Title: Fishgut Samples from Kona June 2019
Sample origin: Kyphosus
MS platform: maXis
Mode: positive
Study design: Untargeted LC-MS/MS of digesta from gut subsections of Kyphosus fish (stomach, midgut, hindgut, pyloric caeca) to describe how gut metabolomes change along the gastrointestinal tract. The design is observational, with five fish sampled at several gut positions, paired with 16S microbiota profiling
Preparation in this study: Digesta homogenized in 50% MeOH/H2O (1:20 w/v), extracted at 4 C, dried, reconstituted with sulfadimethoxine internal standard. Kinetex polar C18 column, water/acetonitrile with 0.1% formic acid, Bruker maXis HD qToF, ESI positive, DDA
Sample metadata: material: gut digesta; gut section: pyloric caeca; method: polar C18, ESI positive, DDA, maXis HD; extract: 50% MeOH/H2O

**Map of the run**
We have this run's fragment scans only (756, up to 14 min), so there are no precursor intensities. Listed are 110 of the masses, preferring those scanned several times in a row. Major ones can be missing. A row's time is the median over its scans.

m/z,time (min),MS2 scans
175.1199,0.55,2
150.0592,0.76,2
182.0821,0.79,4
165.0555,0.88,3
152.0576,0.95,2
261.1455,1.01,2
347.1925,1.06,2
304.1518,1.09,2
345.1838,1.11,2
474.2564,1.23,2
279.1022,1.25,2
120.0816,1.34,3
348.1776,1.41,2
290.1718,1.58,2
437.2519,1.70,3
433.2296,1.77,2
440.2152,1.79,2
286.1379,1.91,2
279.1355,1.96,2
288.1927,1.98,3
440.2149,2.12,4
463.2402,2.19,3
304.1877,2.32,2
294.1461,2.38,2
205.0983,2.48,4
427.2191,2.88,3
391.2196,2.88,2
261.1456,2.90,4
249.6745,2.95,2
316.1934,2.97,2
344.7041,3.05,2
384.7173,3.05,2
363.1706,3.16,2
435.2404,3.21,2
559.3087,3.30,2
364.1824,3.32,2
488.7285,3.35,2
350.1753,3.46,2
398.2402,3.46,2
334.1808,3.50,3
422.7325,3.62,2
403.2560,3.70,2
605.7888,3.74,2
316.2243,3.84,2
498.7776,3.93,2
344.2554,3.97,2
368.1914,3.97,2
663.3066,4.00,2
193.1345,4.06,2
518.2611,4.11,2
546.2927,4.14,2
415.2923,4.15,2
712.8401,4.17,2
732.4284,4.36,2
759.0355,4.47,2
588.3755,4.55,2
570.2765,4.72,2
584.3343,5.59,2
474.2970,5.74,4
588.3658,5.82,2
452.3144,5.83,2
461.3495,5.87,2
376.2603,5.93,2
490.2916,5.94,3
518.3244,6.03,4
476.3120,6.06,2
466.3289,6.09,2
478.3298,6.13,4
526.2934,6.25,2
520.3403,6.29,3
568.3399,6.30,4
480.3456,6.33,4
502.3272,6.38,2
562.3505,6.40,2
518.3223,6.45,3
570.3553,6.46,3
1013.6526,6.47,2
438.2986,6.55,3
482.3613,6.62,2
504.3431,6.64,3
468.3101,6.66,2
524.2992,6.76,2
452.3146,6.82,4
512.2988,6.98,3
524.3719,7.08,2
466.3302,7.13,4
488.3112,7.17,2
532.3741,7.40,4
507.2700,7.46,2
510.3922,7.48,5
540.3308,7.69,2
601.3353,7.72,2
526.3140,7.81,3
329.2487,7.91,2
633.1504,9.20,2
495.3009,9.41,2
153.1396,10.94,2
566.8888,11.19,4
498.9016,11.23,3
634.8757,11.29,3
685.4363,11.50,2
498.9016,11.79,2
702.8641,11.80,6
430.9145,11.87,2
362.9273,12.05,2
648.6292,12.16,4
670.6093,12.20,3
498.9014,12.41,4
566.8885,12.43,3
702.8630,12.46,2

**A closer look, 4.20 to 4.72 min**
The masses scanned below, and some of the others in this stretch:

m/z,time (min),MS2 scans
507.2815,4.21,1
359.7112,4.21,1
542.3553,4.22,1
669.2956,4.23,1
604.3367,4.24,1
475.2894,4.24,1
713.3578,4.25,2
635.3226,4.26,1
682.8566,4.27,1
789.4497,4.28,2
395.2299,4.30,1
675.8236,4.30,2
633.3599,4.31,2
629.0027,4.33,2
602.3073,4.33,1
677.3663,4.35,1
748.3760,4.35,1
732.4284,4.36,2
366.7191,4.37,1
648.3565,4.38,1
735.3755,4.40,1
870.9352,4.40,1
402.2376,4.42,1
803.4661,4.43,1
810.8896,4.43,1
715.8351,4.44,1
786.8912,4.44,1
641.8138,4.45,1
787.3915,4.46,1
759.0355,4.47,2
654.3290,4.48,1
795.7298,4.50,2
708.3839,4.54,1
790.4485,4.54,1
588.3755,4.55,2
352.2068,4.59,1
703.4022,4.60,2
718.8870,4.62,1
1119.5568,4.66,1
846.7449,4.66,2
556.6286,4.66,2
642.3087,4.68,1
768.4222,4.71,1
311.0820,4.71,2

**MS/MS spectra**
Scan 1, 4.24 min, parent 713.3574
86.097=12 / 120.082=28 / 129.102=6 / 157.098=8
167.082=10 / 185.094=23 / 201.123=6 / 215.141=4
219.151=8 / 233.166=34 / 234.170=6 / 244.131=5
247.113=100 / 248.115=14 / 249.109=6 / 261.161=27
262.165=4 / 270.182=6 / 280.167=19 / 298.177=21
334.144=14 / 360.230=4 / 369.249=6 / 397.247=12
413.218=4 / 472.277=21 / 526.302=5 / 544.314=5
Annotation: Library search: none. Formula: undetermined. Low-mass fragments fit 86.097 C5H12N+.

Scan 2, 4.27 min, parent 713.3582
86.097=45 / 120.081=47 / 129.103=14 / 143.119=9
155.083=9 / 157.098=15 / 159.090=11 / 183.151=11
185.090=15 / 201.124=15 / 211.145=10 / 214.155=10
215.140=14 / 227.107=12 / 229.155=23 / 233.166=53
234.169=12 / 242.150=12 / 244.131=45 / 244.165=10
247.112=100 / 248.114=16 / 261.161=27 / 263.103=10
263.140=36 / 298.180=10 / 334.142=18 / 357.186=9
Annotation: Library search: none. Formula: undetermined. Low-mass fragments fit 143.119 C7H15N2O+, 86.097 C5H12N+. Possible markers: 86.097 (leucine or isoleucine immonium).

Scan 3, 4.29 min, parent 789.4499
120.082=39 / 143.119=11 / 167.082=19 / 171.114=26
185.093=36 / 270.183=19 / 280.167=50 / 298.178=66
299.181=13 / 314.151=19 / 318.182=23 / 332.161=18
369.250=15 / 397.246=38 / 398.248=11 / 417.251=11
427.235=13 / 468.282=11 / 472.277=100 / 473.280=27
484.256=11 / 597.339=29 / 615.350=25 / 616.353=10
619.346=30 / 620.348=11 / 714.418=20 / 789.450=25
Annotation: Likely formula C38H60N8O10 ([M+H]+, ion C38H61N8O10+). Likely class: Polypeptides.
Peak formulas, by exact mass: 143.119 C7H15N2O+; 167.082 C8H11N2O2+; 171.114 C8H15N2O2+; 185.093 C8H13N2O3+; 270.183 C13H24N3O3+; 280.167 C14H22N3O3+; 314.151 C17H20N3O3+; 318.182 C17H24N3O3+; 789.450 C38H61N8O10+ precursor

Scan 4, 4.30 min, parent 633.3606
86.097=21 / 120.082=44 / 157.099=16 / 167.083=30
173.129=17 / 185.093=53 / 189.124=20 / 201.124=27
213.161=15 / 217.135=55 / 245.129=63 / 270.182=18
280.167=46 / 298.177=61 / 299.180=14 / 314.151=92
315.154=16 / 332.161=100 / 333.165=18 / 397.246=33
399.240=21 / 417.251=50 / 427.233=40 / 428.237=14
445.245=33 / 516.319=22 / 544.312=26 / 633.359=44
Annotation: Likely formula C31H48N6O8 ([M+H]+, ion C31H49N6O8+). Likely class: Polypeptides.
Peak formulas, by exact mass: 86.097 C5H12N+; 157.099 C7H13N2O2+; 167.083 C8H11N2O2+; 173.129 C8H17N2O2+; 185.093 C8H13N2O3+; 189.124 C8H17N2O3+; 201.124 C9H17N2O3+; 213.161 C11H21N2O2+; 217.135 C13H17N2O+; 245.129 C14H17N2O2+; 280.167 C14H22N3O3+; 298.177 C14H24N3O4+; 332.161 C17H22N3O4+; 516.319 C27H42N5O5+; 633.359 C31H49N6O8+ precursor

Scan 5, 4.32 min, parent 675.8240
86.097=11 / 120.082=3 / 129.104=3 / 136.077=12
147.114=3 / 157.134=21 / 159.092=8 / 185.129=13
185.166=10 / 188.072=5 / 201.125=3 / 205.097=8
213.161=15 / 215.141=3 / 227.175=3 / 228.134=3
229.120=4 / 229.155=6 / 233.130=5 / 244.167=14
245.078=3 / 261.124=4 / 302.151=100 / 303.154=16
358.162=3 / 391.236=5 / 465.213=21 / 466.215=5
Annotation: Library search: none. Formula: undetermined. Low-mass fragments fit 159.092 C10H11N2+, 136.077 C8H10NO+, 86.097 C5H12N+.

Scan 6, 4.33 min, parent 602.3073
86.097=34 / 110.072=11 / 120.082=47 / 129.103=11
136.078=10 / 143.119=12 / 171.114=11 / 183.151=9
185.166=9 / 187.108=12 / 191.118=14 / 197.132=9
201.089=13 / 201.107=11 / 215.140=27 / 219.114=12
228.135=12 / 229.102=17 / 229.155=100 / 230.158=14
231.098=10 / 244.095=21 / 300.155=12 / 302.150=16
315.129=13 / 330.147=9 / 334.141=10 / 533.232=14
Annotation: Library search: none. Formula: undetermined. Low-mass fragments fit 86.097 C5H12N+. Possible markers: 86.097 (leucine or isoleucine immonium).

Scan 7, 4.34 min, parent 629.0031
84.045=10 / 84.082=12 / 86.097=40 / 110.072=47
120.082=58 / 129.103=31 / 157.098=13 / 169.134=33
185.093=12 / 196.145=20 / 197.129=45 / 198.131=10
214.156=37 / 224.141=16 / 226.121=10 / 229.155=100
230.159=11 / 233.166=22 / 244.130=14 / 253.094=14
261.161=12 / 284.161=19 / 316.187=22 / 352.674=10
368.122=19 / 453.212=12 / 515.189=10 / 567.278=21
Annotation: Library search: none. Formula: undetermined. Low-mass fragments fit 86.097 C5H12N+, 84.082 C5H10N+, 84.045 C4H6NO+. Possible markers: 86.097 (leucine or isoleucine immonium).

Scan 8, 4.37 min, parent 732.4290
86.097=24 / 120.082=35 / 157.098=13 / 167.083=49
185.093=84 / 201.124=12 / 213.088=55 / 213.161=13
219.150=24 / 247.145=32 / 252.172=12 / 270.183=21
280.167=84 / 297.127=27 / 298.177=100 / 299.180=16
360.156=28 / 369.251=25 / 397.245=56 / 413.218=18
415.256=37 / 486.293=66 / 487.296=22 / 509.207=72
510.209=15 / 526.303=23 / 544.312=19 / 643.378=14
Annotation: Tentative composition C36H58N7O9+.
Peak formulas, by exact mass: 86.097 C5H12N+; 157.098 C7H13N2O2+; 167.083 C8H11N2O2+; 185.093 C8H13N2O3+; 201.124 C9H17N2O3+; 213.088 C9H13N2O4+; 213.161 C11H21N2O2+; 219.150 C13H19N2O+; 247.145 C14H19N2O2+; 252.172 C13H22N3O2+; 270.183 C13H24N3O3+; 280.167 C14H22N3O3+; 297.127 C17H17N2O3+; 298.177 C14H24N3O4+; 643.378 C34H51N4O8+ (loss of C2H7N3O)

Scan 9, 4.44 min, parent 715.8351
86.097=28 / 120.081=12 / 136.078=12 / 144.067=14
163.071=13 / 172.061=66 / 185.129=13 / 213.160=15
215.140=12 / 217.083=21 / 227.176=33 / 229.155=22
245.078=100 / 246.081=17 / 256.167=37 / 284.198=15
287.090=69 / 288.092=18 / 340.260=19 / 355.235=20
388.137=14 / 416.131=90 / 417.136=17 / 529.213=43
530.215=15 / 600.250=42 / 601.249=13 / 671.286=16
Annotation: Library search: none. Formula: undetermined. Low-mass fragments fit 144.067 C6H10NO3+, 86.097 C5H12N+. Possible markers: 86.097 (leucine or isoleucine immonium).

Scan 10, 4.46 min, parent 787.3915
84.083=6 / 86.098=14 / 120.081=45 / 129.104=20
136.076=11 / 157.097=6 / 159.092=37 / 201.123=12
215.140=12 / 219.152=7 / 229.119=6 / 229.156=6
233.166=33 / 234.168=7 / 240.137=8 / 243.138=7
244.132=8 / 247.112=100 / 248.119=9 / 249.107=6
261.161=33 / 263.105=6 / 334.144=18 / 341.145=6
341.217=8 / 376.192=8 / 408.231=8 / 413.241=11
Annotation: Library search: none. Formula: undetermined. Low-mass fragments fit 86.098 C5H12N+.

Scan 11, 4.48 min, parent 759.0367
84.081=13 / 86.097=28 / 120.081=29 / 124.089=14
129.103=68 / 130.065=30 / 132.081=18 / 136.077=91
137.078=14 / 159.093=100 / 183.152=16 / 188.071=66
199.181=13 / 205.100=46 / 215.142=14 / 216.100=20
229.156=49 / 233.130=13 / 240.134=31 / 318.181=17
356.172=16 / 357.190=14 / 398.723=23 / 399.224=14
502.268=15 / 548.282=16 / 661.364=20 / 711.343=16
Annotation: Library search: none. Formula: undetermined. Low-mass fragments fit 159.093 C10H11N2+, 136.077 C8H10NO+, 132.081 C9H10N+, 86.097 C5H12N+, 84.081 C5H10N+. Possible markers: 159.093 (tryptophan immonium), 136.077 (tyrosine immonium), 86.097 (leucine or isoleucine immonium).

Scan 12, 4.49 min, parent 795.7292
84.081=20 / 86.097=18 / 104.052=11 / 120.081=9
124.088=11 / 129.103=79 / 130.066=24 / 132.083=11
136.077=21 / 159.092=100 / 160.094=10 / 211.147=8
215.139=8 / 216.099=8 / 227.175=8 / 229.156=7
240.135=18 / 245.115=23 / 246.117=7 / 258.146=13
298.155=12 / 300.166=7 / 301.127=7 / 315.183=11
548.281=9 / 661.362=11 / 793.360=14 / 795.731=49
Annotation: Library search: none. Formula: undetermined. Low-mass fragments fit 159.092 C10H11N2+, 132.083 C9H10N+, 130.066 C9H8N+, 86.097 C5H12N+, 84.081 C5H10N+. Possible markers: 159.092 (tryptophan immonium), 130.066 (indole methylene), 86.097 (leucine or isoleucine immonium).

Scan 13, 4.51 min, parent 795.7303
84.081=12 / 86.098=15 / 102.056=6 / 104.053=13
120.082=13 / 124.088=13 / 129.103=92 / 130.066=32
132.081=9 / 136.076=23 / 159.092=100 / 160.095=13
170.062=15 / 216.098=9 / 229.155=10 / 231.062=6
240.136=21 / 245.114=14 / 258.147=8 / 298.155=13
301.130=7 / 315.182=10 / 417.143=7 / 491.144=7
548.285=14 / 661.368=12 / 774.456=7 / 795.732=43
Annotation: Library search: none. Formula: undetermined. Low-mass fragments fit 159.092 C10H11N2+, 132.081 C9H10N+, 130.066 C9H8N+, 102.056 C4H8NO2+, 84.081 C5H10N+. Possible markers: 159.092 (tryptophan immonium), 130.066 (indole methylene).

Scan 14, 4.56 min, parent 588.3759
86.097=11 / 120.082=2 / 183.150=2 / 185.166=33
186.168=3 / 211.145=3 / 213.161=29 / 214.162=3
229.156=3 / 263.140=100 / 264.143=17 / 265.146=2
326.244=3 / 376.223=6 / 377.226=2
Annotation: Likely formula C31H49N5O6 ([M+H]+, ion C31H50N5O6+). Likely class: Polypeptides.
Structure candidates for C31H49N5O6 [M+H]+, most likely first: CCC(C)C(NC(=O)C(N)C(C)C)C(=O)NC(C(=O)N1CCCC1C(=O)NC(Cc1ccccc1)C(=O)O)C(C)CC (in silico) 11%; other 89%
Peak formulas, by exact mass: 86.097 C5H12N+; 185.166 C10H21N2O+; 213.161 C11H21N2O2+; 263.140 C14H19N2O3+

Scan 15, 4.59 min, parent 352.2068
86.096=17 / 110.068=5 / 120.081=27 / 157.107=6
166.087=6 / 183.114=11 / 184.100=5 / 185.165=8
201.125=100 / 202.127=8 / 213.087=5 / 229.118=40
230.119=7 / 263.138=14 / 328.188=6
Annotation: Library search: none. Formula: undetermined. Low-mass fragments fit 86.096 C5H12N+. Possible markers: 86.096 (leucine or isoleucine immonium).

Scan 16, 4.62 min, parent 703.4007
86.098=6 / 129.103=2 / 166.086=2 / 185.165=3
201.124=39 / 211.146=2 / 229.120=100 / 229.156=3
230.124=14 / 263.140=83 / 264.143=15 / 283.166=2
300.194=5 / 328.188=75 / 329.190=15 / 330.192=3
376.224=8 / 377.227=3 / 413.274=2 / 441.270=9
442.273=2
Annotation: Likely formula C35H54N6O9 ([M+H]+, ion C35H55N6O9+).
Peak formulas, by exact mass: 86.098 C5H12N+; 201.124 C9H17N2O3+; 229.120 C10H17N2O4+; 263.140 C14H19N2O3+; 300.194 C14H26N3O4+; 328.188 C15H26N3O5+; 441.270 C16H37N6O8+

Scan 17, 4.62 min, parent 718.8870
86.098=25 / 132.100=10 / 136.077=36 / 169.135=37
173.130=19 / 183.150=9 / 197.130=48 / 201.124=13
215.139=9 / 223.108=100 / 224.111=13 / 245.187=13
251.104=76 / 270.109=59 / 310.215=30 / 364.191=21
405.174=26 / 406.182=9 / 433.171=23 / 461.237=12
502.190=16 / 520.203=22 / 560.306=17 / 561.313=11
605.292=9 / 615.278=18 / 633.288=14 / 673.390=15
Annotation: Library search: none. Formula: undetermined. Low-mass fragments fit 169.135 C9H17N2O+, 86.098 C5H12N+. Possible markers: 86.098 (leucine or isoleucine immonium).

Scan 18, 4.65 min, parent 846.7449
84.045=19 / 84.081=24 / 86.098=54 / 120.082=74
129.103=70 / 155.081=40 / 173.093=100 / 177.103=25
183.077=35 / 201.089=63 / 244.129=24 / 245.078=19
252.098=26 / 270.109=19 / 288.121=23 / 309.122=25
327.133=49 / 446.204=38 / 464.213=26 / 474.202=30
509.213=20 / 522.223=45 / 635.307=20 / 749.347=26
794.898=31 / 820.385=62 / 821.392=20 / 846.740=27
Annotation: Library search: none. Formula: undetermined. Low-mass fragments fit 173.093 C7H13N2O3+, 86.098 C5H12N+, 84.081 C5H10N+, 84.045 C4H6NO+. Possible markers: 86.098 (leucine or isoleucine immonium), 84.081 (lysine or pipecolate immonium), 84.045 (glutamate or glutamine fragment).

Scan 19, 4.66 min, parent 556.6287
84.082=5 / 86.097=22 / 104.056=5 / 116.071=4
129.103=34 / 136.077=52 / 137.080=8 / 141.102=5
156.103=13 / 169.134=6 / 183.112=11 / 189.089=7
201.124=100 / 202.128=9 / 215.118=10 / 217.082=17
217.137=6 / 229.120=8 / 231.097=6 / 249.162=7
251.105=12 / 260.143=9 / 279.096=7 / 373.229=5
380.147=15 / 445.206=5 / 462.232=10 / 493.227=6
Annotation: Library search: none. Formula: undetermined. Low-mass fragments fit 136.077 C8H10NO+, 86.097 C5H12N+. Possible markers: 136.077 (tyrosine immonium), 86.097 (leucine or isoleucine immonium).

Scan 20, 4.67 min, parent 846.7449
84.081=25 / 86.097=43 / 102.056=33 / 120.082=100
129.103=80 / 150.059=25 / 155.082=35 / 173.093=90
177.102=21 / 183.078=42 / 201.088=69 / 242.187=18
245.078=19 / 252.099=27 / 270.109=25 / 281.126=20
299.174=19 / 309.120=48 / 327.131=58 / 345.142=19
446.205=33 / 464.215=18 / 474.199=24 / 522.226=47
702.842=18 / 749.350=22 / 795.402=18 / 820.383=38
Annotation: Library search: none. Formula: undetermined. Low-mass fragments fit 173.093 C7H13N2O3+, 102.056 C4H8NO2+, 86.097 C5H12N+, 84.081 C5H10N+. Possible markers: 86.097 (leucine or isoleucine immonium), 84.081 (lysine or pipecolate immonium).

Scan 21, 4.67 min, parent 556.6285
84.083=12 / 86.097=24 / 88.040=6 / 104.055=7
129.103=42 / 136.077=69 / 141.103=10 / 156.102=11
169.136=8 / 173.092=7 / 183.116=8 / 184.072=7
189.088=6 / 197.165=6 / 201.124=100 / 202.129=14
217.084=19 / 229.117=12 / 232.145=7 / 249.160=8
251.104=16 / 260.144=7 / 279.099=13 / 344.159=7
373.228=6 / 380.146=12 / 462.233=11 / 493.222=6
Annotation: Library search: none. Formula: undetermined. Low-mass fragments fit 169.136 C9H17N2O+, 88.040 C3H6NO2+, 86.097 C5H12N+.

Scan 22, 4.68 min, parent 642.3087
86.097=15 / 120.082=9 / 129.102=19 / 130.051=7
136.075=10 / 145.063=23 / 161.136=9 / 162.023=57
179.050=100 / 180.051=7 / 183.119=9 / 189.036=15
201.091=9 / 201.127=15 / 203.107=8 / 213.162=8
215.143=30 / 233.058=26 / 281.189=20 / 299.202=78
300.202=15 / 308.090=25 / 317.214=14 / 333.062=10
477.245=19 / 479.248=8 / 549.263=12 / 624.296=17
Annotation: Likely formula C30H47N3O10S ([M+H]+, ion C30H48N3O10S+). Likely class: Carboxylic acids and derivatives.
Structure candidates for C30H47N3O10S [M+H]+, most likely first: prostaglandin J2-S-(S)-glutathione, CCCCCC(O)C=CC1C(=O)CC(SCC(NC(=O)CCC(N)C(=O)O)C(=O)NCC(=O)O)C1CC=CCCCC(=O)O 28%; prostaglandin A2-S-(R)-glutathione, CCCCCC(O)C=CC1C(SCC(NC(=O)CCC(N)C(=O)O)C(=O)NCC(=O)O)CC(=O)C1CC=CCCCC(=O)O 18%; other 54%
Peak formulas, by exact mass: 86.097 C5H12N+; 130.051 C5H8NO3+; 145.063 C8H7N3+•; 162.023 C5H8NO3S+; 183.119 C14H15+; 189.036 C2H9N2O8+; 201.127 C12H15N3+•; 213.162 C11H21N2O2+; 215.143 C13H17N3+•; 233.058 C11H9N2O4+; 299.202 C20H27O2+; 300.202 C16H30NO2S+; 308.090 C13H14N3O6+; 317.214 C20H29O3+; 624.296 C30H46N3O9S+ (loss of H2O)

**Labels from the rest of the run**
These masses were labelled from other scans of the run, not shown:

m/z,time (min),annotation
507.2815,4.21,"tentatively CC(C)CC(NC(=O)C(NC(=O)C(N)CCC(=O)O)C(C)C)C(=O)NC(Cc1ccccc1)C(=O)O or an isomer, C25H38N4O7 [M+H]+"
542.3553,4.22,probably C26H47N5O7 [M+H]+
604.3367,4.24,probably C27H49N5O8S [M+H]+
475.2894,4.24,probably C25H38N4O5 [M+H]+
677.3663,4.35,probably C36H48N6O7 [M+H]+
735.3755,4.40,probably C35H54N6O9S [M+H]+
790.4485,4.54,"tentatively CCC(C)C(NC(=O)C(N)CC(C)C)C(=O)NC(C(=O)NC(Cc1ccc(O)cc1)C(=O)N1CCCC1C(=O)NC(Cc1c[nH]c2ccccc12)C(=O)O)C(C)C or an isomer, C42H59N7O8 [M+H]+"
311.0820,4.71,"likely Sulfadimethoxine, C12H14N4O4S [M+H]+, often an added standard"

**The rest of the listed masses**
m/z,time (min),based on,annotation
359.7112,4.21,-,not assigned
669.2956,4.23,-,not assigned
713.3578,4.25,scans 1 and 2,not assigned
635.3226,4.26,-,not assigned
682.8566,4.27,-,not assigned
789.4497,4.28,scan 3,probably C38H60N8O10 [M+H]+
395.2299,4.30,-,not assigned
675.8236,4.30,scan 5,not assigned
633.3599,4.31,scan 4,probably C31H48N6O8 [M+H]+
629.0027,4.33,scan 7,not assigned
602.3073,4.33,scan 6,not assigned
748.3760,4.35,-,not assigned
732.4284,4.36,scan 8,tentatively C36H58N7O9+
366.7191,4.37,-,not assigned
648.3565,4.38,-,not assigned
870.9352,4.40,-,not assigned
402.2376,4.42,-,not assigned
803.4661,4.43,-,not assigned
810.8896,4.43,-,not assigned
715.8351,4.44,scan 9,not assigned
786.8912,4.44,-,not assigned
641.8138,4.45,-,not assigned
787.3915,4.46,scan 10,not assigned
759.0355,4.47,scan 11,not assigned
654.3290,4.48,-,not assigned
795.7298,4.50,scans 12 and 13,not assigned
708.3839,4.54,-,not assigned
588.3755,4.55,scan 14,probably C31H49N5O6 [M+H]+
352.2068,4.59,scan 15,not assigned
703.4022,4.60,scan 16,probably C35H54N6O9 [M+H]+
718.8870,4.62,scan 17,not assigned
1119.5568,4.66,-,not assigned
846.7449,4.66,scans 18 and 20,not assigned
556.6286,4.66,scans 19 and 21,not assigned
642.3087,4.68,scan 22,probably C30H47N3O10S [M+H]+
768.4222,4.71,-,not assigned